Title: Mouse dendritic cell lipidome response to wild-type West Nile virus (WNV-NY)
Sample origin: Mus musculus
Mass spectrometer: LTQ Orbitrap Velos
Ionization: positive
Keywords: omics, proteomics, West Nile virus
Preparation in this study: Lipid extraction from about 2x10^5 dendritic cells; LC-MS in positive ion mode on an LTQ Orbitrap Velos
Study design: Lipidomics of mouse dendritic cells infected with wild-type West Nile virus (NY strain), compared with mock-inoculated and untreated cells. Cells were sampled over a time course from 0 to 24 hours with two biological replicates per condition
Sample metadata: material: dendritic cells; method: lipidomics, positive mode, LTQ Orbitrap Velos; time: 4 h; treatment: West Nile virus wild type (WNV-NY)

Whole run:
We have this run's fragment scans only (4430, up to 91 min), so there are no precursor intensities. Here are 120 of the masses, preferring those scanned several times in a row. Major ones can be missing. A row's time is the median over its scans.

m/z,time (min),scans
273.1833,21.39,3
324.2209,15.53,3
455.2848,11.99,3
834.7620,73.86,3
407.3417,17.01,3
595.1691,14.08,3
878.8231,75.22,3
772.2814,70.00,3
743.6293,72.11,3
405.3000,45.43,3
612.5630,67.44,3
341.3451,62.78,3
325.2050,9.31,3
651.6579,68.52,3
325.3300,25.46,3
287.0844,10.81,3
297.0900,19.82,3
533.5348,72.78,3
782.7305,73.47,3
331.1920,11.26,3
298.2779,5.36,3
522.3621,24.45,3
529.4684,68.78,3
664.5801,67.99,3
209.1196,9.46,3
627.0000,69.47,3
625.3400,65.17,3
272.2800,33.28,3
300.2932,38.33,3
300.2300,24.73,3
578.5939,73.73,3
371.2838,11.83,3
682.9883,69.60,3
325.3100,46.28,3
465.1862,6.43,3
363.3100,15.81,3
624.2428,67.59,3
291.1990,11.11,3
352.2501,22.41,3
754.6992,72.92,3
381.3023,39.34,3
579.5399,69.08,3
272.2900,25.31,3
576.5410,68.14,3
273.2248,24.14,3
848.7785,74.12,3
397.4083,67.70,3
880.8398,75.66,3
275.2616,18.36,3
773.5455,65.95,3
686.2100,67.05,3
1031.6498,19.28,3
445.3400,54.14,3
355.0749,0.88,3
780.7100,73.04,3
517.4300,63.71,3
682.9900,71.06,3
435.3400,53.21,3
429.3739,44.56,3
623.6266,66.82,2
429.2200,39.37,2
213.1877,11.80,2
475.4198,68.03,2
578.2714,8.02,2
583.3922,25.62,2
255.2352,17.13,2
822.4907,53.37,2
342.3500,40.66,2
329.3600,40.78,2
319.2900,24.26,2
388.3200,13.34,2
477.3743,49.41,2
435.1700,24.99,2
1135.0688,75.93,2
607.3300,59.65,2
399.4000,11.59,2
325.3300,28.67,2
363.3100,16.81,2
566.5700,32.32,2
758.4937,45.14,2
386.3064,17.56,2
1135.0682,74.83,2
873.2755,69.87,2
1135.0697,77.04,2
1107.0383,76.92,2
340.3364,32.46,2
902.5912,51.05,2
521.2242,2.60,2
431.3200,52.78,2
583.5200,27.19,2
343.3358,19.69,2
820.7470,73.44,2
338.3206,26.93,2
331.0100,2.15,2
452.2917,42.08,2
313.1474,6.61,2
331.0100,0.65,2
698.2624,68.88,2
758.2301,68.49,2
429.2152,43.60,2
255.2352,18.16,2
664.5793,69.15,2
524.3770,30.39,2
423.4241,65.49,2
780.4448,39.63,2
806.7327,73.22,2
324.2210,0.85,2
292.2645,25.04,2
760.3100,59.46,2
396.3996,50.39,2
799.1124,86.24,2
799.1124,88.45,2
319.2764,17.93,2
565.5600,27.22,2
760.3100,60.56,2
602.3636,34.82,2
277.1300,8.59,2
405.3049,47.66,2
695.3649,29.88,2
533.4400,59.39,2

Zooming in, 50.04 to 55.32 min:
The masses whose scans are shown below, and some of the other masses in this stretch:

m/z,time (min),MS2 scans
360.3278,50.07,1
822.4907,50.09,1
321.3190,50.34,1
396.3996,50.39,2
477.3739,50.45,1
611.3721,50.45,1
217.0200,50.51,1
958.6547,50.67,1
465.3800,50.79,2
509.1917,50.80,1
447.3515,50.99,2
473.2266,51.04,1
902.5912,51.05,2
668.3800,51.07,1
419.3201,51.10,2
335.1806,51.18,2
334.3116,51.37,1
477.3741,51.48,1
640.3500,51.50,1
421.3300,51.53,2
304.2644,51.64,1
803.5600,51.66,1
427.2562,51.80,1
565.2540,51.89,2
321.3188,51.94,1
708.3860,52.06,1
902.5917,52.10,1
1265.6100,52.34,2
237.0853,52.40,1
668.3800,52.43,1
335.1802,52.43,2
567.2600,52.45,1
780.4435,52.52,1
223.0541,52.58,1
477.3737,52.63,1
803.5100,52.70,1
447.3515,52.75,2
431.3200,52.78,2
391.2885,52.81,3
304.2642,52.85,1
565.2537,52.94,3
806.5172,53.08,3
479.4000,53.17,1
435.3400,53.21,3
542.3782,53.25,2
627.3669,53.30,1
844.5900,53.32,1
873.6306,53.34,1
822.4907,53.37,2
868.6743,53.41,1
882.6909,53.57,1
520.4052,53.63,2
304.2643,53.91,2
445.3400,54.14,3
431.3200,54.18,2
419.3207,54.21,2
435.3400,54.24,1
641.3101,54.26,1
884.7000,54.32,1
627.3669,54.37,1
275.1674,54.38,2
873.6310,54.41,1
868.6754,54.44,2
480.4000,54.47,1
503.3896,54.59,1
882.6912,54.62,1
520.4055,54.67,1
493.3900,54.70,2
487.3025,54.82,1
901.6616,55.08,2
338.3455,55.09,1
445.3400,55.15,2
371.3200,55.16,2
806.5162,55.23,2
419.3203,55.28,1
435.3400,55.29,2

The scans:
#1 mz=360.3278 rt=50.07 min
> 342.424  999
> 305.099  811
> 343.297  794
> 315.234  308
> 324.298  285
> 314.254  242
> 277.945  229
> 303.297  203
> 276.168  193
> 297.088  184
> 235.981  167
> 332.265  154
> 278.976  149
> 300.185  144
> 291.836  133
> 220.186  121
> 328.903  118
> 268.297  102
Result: Ion formula C22H43NNaO+; adduct and structure open. This ion alone may not settle the call.

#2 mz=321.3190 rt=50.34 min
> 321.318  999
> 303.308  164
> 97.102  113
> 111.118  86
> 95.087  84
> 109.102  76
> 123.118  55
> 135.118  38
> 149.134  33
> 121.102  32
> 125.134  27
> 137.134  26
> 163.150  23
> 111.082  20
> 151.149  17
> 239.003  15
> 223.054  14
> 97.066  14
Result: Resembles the [M+H-H2O]+ spectrum of Lactobacillic acid (CCCCCCC1CC1CCCCCCCCCC(=O)O, m/z 279.2682); the precursor differs by +C3H6. Ion formula C22H41O+.
Peak formulas, by exact mass:
m/z 95.087 C7H11+
m/z 97.066 C6H9O+
m/z 97.102 C7H13+
m/z 109.102 C8H13+
m/z 111.082 C7H11O+
m/z 111.118 C8H15+
m/z 121.102 C9H13+
m/z 123.118 C9H15+ (loss of C13H26O)
m/z 125.134 C9H17+ (loss of C13H24O)
m/z 135.118 C10H15+ (loss of C12H26O)
m/z 137.134 C10H17+ (loss of C12H24O)
m/z 149.134 C11H17+ (loss of C11H24O)
m/z 151.149 C11H19+ (loss of C11H22O)
m/z 163.150 C12H19+ (loss of C10H22O)
m/z 303.308 C22H39+ (loss of H2O)
m/z 321.318 C22H41O+ (precursor)

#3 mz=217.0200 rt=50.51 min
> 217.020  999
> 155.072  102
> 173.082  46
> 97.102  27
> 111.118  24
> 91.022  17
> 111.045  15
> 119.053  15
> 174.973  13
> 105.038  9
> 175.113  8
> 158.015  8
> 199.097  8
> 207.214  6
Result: Precursor loses C3H6 to 174.973. No confident formula. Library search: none.

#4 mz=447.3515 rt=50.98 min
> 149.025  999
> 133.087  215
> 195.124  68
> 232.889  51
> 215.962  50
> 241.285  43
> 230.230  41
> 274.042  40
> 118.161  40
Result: Low-mass fragments fit 133.087 C6H13O3+. Commonly read as 133.087 (polyethylene glycol unit), though other structures fit. Formula candidates: C28H47O4+, score 0.40. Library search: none.

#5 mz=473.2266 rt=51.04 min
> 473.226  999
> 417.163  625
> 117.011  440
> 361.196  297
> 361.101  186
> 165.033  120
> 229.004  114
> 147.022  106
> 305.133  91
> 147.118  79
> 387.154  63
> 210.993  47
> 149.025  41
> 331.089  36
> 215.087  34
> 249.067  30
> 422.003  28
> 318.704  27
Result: Precursor loses C4H8 to 417.163. Low-mass fragments fit 147.118 C11H15+. No confident formula. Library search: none.

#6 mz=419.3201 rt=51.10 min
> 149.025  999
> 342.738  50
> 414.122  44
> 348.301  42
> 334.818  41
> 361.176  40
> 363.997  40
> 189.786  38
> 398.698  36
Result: Ion C26H43O4+, likely [M+H]+ of C26H42O4; structure open. Likely class: Benzene and substituted derivatives.
Possible structures for C26H42O4 [M+H]+ (probability):
Diisononyl phthalate, CC(C)CCCCCCOC(=O)c1ccccc1C(=O)OCCCCCCC(C)C, p=18%
Octyl decyl phthalate, CCCCCCCCCCOC(=O)c1ccccc1C(=O)OCCCCCCCC, p=5%
2-O-(5-methylhexyl) 1-O-undecyl benzene-1,2-dicarboxylate, CCCCCCCCCCCOC(=O)c1ccccc1C(=O)OCCCCC(C)C, p=4%
Dinonyl phthalate, CCCCCCCCCOC(=O)c1ccccc1C(=O)OCCCCCCCCC, p=3%
1-O-dodecyl 2-O-(4-methylpentyl) benzene-1,2-dicarboxylate, CCCCCCCCCCCCOC(=O)c1ccccc1C(=O)OCCCC(C)C, p=3%
other, p=67%
Peak formulas, by exact mass:
m/z 149.025 C8H5O3+

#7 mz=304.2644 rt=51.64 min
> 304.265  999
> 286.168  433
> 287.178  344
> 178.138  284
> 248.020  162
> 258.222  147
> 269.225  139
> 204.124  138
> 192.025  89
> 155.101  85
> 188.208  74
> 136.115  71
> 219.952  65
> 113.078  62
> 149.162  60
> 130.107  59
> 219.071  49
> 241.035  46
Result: Ion formula C18H35NNaO+; adduct and structure open. This ion alone may not settle the call.

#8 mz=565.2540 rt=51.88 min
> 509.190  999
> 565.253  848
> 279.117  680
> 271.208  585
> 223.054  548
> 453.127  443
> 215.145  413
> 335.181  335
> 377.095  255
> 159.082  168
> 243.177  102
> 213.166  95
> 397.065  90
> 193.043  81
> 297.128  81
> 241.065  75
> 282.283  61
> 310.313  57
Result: Best ion formula, uncertain: C29H43O7P2+.
Peak formulas, by exact mass:
m/z 159.082 C11H11O+
m/z 213.166 C16H21+
m/z 215.145 C15H19O+
m/z 223.054 C11H12O3P+
m/z 241.065 C11H14O4P+
m/z 243.177 C17H23O+
m/z 271.208 C19H27O+
m/z 279.117 C15H20O3P+
m/z 297.128 C15H22O4P+
m/z 335.181 C19H28O3P+
m/z 377.095 C15H23O7P2+ (loss of C14H20)
m/z 397.065 C17H19O7P2+ (loss of C12H24)
m/z 453.127 C21H27O7P2+ (loss of C8H16)
m/z 509.190 C25H35O7P2+ (loss of C4H8)
m/z 565.253 C29H43O7P2+ (precursor)

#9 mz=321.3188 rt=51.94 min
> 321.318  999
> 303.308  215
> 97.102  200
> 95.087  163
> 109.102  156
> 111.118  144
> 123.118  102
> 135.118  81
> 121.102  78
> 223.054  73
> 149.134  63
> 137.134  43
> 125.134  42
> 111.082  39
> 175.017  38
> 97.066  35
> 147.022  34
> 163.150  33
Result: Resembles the [M+H-H2O]+ spectrum of Lactobacillic acid (CCCCCCC1CC1CCCCCCCCCC(=O)O, m/z 279.2682); the precursor differs by +C3H6. That gives C22H41O+. The formula is firmer than the structure.
Peak formulas, by exact mass:
m/z 95.087 C7H11+
m/z 97.066 C6H9O+
m/z 97.102 C7H13+
m/z 109.102 C8H13+
m/z 111.082 C7H11O+
m/z 111.118 C8H15+
m/z 121.102 C9H13+
m/z 123.118 C9H15+ (loss of C13H26O)
m/z 125.134 C9H17+ (loss of C13H24O)
m/z 135.118 C10H15+ (loss of C12H26O)
m/z 137.134 C10H17+ (loss of C12H24O)
m/z 149.134 C11H17+ (loss of C11H24O)
m/z 163.150 C12H19+ (loss of C10H22O)
m/z 303.308 C22H39+ (loss of H2O)
m/z 321.318 C22H41O+ (precursor)

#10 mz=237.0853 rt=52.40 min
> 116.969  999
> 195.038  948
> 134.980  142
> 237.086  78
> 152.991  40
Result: Reads as calcium adduct ion (CaC8H21O3S+).

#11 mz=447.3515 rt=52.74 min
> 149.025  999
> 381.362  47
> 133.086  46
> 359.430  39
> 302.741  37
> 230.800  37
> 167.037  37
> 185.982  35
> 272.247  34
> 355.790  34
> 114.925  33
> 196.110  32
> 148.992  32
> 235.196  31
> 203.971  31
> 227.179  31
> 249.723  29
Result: Ion C28H47O4+, likely [M+H]+ of C28H46O4; structure open. Likely class: Benzene and substituted derivatives.
Possible structures for C28H46O4 [M+H]+ (probability):
bis(2-propylheptyl) benzene-1,2-dicarboxylate, CCCCCC(CCC)COC(=O)c1ccccc1C(=O)OCC(CCC)CCCCC, p=11%
Didecyl phthalate, CCCCCCCCCCOC(=O)c1ccccc1C(=O)OCCCCCCCCCC, p=9%
other, p=80%
Peak formulas, by exact mass:
m/z 149.025 C8H5O3+

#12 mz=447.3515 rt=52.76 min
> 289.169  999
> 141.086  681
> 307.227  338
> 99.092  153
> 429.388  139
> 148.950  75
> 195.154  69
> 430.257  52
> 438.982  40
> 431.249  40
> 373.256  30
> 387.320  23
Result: Ion formula C28H47O4+; adduct and structure open. This scan alone may not settle the call. Much of the strong signal is not assigned to this ion.

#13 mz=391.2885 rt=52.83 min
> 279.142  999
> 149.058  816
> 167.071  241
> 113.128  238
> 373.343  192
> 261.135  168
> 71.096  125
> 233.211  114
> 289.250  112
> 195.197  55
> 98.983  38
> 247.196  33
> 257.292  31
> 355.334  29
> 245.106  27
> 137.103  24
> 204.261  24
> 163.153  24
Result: Best ion formula, uncertain: C24H39O4+. Much of the strong signal is not assigned to this ion.

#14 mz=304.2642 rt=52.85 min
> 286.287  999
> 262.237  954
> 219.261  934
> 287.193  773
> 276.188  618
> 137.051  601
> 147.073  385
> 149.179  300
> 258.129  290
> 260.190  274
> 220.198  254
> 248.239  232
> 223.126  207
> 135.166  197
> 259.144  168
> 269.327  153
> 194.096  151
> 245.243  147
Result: Best ion formula, uncertain: C18H35NNaO+. This ion alone may not settle the call. Much of the strong signal is not assigned to this ion.

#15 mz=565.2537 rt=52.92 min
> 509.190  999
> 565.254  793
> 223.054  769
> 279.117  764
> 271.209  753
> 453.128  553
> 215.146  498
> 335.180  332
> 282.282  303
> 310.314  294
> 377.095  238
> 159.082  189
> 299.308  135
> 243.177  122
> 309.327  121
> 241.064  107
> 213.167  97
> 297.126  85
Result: Best ion formula, uncertain: C29H43O7P2+.
Peak formulas, by exact mass:
m/z 159.082 C11H11O+
m/z 213.167 C16H21+
m/z 215.146 C15H19O+
m/z 223.054 C11H12O3P+
m/z 241.064 C11H14O4P+
m/z 243.177 C17H23O+
m/z 271.209 C19H27O+
m/z 279.117 C15H20O3P+
m/z 335.180 C19H28O3P+
m/z 377.095 C15H23O7P2+ (loss of C14H20)
m/z 453.128 C21H27O7P2+ (loss of C8H16)
m/z 509.190 C25H35O7P2+ (loss of C4H8)
m/z 565.254 C29H43O7P2+ (precursor)

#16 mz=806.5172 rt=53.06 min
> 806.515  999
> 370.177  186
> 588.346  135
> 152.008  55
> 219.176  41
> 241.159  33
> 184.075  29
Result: Tentatively CC(C)Cc1cc(Cn2c(=O)n(Cc3cc(CC(C)C)c(O)c(C(C)(C)C)c3)c(=O)n(Cc3cc(CC(C)C)c(O)c(C(C)(C)C)c3)c2=O)cc(C(C)(C)C)c1O or a related isomer (C48H69N3O6, [M+Na]+). Likely class: Benzene and substituted derivatives.
Peak formulas, by exact mass:
m/z 152.008 C3H3N3NaO3+
m/z 184.075 C10H11NNaO+
m/z 219.176 C15H23O+
m/z 241.159 C15H22NaO+
m/z 370.177 C18H25N3NaO4+
m/z 806.515 C48H69N3NaO6+ (precursor)

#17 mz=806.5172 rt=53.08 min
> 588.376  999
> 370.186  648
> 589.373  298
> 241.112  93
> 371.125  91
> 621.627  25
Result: Ion C48H69N3NaO6+, likely [M+Na]+ of C48H69N3O6; structure open. Likely class: Benzene and substituted derivatives. This scan alone may not settle the call.
Peak formulas, by exact mass:
m/z 370.186 C25H24NO2+
m/z 371.125 C17H20N2NaO6+
m/z 588.376 C37H50NO5+

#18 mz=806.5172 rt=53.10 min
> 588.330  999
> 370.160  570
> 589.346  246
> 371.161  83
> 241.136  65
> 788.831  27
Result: Ion C48H69N3NaO6+, likely [M+Na]+ of C48H69N3O6; structure open. Likely class: Benzene and substituted derivatives. This scan alone may not settle the call.
Peak formulas, by exact mass:
m/z 241.136 C15H17N2O+
m/z 588.330 C38H45NaO4+•
m/z 589.346 C37H46N2NaO3+

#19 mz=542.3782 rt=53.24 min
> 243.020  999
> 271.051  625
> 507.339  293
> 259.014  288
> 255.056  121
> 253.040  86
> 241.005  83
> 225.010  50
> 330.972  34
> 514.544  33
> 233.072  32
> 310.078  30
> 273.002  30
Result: Formula candidates: C26H58NO6P2+, score 0.39. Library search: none.

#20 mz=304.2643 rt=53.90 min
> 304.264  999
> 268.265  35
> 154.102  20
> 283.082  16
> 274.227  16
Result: Best ion formula, uncertain: C18H35NNaO+. This ion alone may not settle the call.

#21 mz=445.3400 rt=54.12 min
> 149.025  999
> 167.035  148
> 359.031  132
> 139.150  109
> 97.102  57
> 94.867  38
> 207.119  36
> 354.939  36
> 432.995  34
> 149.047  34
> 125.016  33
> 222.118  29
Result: Low-mass fragments fit 139.150 C10H19+, 97.102 C7H13+. No confident formula. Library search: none.

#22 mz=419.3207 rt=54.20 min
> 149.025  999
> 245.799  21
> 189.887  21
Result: Best ion formula, uncertain: C26H43O4+. Likely class: Benzene and substituted derivatives.
Possible structures for C26H42O4 [M+H]+ (probability):
Diisononyl phthalate, CC(C)CCCCCCOC(=O)c1ccccc1C(=O)OCCCCCCC(C)C, p=17%
other, p=83%
Peak formulas, by exact mass:
m/z 149.025 C8H5O3+

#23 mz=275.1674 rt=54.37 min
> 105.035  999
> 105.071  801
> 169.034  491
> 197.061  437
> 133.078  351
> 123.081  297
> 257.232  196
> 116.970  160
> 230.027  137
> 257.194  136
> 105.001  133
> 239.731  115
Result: No confident formula. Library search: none.

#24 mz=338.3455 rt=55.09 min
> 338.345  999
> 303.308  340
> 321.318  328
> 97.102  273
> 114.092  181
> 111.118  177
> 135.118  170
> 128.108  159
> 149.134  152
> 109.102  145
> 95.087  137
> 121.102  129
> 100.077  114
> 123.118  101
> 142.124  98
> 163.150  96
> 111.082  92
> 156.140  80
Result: Ion C22H44NO+, likely [M+H]+ of C22H43NO; structure open. Likely class: Fatty Acyls.
Peak formulas, by exact mass:
m/z 95.087 C7H11+
m/z 97.102 C7H13+
m/z 100.077 C5H10NO+
m/z 109.102 C8H13+
m/z 111.082 C7H11O+
m/z 111.118 C8H15+
m/z 114.092 C6H12NO+
m/z 121.102 C9H13+
m/z 123.118 C9H15+
m/z 128.108 C7H14NO+
m/z 135.118 C10H15+
m/z 142.124 C8H16NO+ (loss of C14H28)
m/z 149.134 C11H17+
m/z 156.140 C9H18NO+ (loss of C13H26)
m/z 163.150 C12H19+
m/z 303.308 C22H39+ (loss of H2O + NH3)
m/z 321.318 C22H41O+ (loss of NH3)
m/z 338.345 C22H44NO+ (precursor)

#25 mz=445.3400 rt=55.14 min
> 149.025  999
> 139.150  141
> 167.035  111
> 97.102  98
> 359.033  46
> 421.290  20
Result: Low-mass fragments fit 139.150 C10H19+, 97.102 C7H13+. No confident formula. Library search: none.

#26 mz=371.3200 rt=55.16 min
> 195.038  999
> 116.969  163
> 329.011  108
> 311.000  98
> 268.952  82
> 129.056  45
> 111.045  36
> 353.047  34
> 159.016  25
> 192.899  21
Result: Best ion formula, uncertain: C22H43O4+. The call may need more than this one scan. Much of the strong signal is not assigned to this ion.

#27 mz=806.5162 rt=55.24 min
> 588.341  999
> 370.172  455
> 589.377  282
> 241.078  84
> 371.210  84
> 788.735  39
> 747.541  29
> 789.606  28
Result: Ion C48H69N3NaO6+, likely [M+Na]+ of C48H69N3O6; structure open. Likely class: Benzene and substituted derivatives. This scan alone may not settle the call.
Peak formulas, by exact mass:
m/z 241.078 C17H9N2+
m/z 588.341 C36H46NO6+
m/z 589.377 C35H52NNaO5+•

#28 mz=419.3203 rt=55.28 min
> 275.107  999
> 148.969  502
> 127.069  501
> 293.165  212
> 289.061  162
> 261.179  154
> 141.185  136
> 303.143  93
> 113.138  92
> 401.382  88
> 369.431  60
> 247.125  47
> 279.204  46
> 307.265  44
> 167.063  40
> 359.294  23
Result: Best ion formula, uncertain: C26H43O4+. This scan alone may not settle the call. Much of the strong signal is not assigned to this ion.

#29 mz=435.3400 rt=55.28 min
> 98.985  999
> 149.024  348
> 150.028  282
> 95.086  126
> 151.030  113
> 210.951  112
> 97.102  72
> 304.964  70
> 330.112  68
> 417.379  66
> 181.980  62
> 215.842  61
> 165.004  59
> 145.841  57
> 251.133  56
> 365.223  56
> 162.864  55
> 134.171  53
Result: Low-mass fragments fit 97.102 C7H13+, 95.086 C7H11+. No confident formula. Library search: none.

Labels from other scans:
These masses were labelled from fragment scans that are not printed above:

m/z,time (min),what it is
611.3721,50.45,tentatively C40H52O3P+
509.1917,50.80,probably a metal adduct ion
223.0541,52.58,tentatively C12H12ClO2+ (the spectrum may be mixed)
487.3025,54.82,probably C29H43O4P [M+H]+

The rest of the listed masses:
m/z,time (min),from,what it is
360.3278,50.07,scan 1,probably C22H43NNaO+
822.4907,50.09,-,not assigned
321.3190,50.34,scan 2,C22H41O+
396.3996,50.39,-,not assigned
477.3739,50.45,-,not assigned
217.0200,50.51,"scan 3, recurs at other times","not assigned (perhaps background, or a peak's tail)"
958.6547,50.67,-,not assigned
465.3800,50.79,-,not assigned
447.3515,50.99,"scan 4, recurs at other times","not assigned (perhaps background, or a peak's tail)"
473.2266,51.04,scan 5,not assigned
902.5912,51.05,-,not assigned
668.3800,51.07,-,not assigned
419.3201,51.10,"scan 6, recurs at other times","probably C26H42O4 [M+H]+ (perhaps background, or a peak's tail)"
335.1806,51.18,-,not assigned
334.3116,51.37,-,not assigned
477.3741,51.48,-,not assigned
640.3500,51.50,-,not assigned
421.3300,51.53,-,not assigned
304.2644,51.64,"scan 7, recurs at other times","probably C18H35NNaO+ (perhaps background, or a peak's tail)"
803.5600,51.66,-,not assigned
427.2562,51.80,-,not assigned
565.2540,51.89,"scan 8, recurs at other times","tentatively C29H43O7P2+ (perhaps background, or a peak's tail)"
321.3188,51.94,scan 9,C22H41O+
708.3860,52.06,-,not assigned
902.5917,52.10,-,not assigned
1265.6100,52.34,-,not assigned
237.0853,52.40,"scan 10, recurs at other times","probably a calcium adduct ion (perhaps background, or a peak's tail)"
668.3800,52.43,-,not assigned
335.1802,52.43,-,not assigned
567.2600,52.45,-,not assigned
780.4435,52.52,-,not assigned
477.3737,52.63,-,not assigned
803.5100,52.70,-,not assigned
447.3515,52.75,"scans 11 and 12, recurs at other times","probably C28H46O4 [M+H]+ (perhaps background, or a peak's tail)"
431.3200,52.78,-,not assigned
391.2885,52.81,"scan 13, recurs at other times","tentatively C24H39O4+ (the spectrum may be mixed) (perhaps background, or a peak's tail)"
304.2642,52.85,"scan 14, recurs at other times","tentatively C18H35NNaO+ (the spectrum may be mixed) (perhaps background, or a peak's tail)"
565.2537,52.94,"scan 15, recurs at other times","tentatively C29H43O7P2+ (perhaps background, or a peak's tail)"
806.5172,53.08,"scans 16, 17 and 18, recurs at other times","tentatively CC(C)Cc1cc(Cn2c(=O)n(Cc3cc(CC(C)C)c(O)c(C(C)(C)C)c3)c(=O)n(Cc3cc(CC(C)C)c(O)c(C(C)(C)C)c3)c2=O)cc(C(C)(C)C)c1O or an isomer, C48H69N3O6 [M+Na]+, usually a lab contaminant (perhaps background, or a peak's tail)"
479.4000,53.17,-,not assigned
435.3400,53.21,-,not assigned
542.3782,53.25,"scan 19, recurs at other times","not assigned (perhaps background, or a peak's tail)"
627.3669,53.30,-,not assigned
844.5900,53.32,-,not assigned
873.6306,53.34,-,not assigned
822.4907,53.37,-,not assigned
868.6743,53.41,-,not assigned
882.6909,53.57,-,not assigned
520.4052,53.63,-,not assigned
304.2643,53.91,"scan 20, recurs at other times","tentatively C18H35NNaO+ (perhaps background, or a peak's tail)"
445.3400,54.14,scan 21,not assigned
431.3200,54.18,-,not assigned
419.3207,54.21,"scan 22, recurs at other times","tentatively C26H43O4+ (perhaps background, or a peak's tail)"
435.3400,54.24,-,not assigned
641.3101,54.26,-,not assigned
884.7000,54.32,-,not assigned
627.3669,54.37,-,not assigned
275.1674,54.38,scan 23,not assigned
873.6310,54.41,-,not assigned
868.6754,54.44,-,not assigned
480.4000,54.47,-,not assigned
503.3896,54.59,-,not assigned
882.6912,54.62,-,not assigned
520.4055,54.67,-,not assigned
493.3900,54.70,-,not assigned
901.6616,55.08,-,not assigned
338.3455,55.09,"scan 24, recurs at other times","probably C22H43NO [M+H]+ (perhaps background, or a peak's tail)"
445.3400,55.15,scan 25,not assigned
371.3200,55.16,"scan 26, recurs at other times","tentatively C22H43O4+ (the spectrum may be mixed) (perhaps background, or a peak's tail)"
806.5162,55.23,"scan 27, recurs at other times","probably C48H69N3O6 [M+Na]+ (perhaps background, or a peak's tail)"
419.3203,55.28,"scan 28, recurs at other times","tentatively C26H43O4+ (the spectrum may be mixed) (perhaps background, or a peak's tail)"
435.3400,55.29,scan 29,not assigned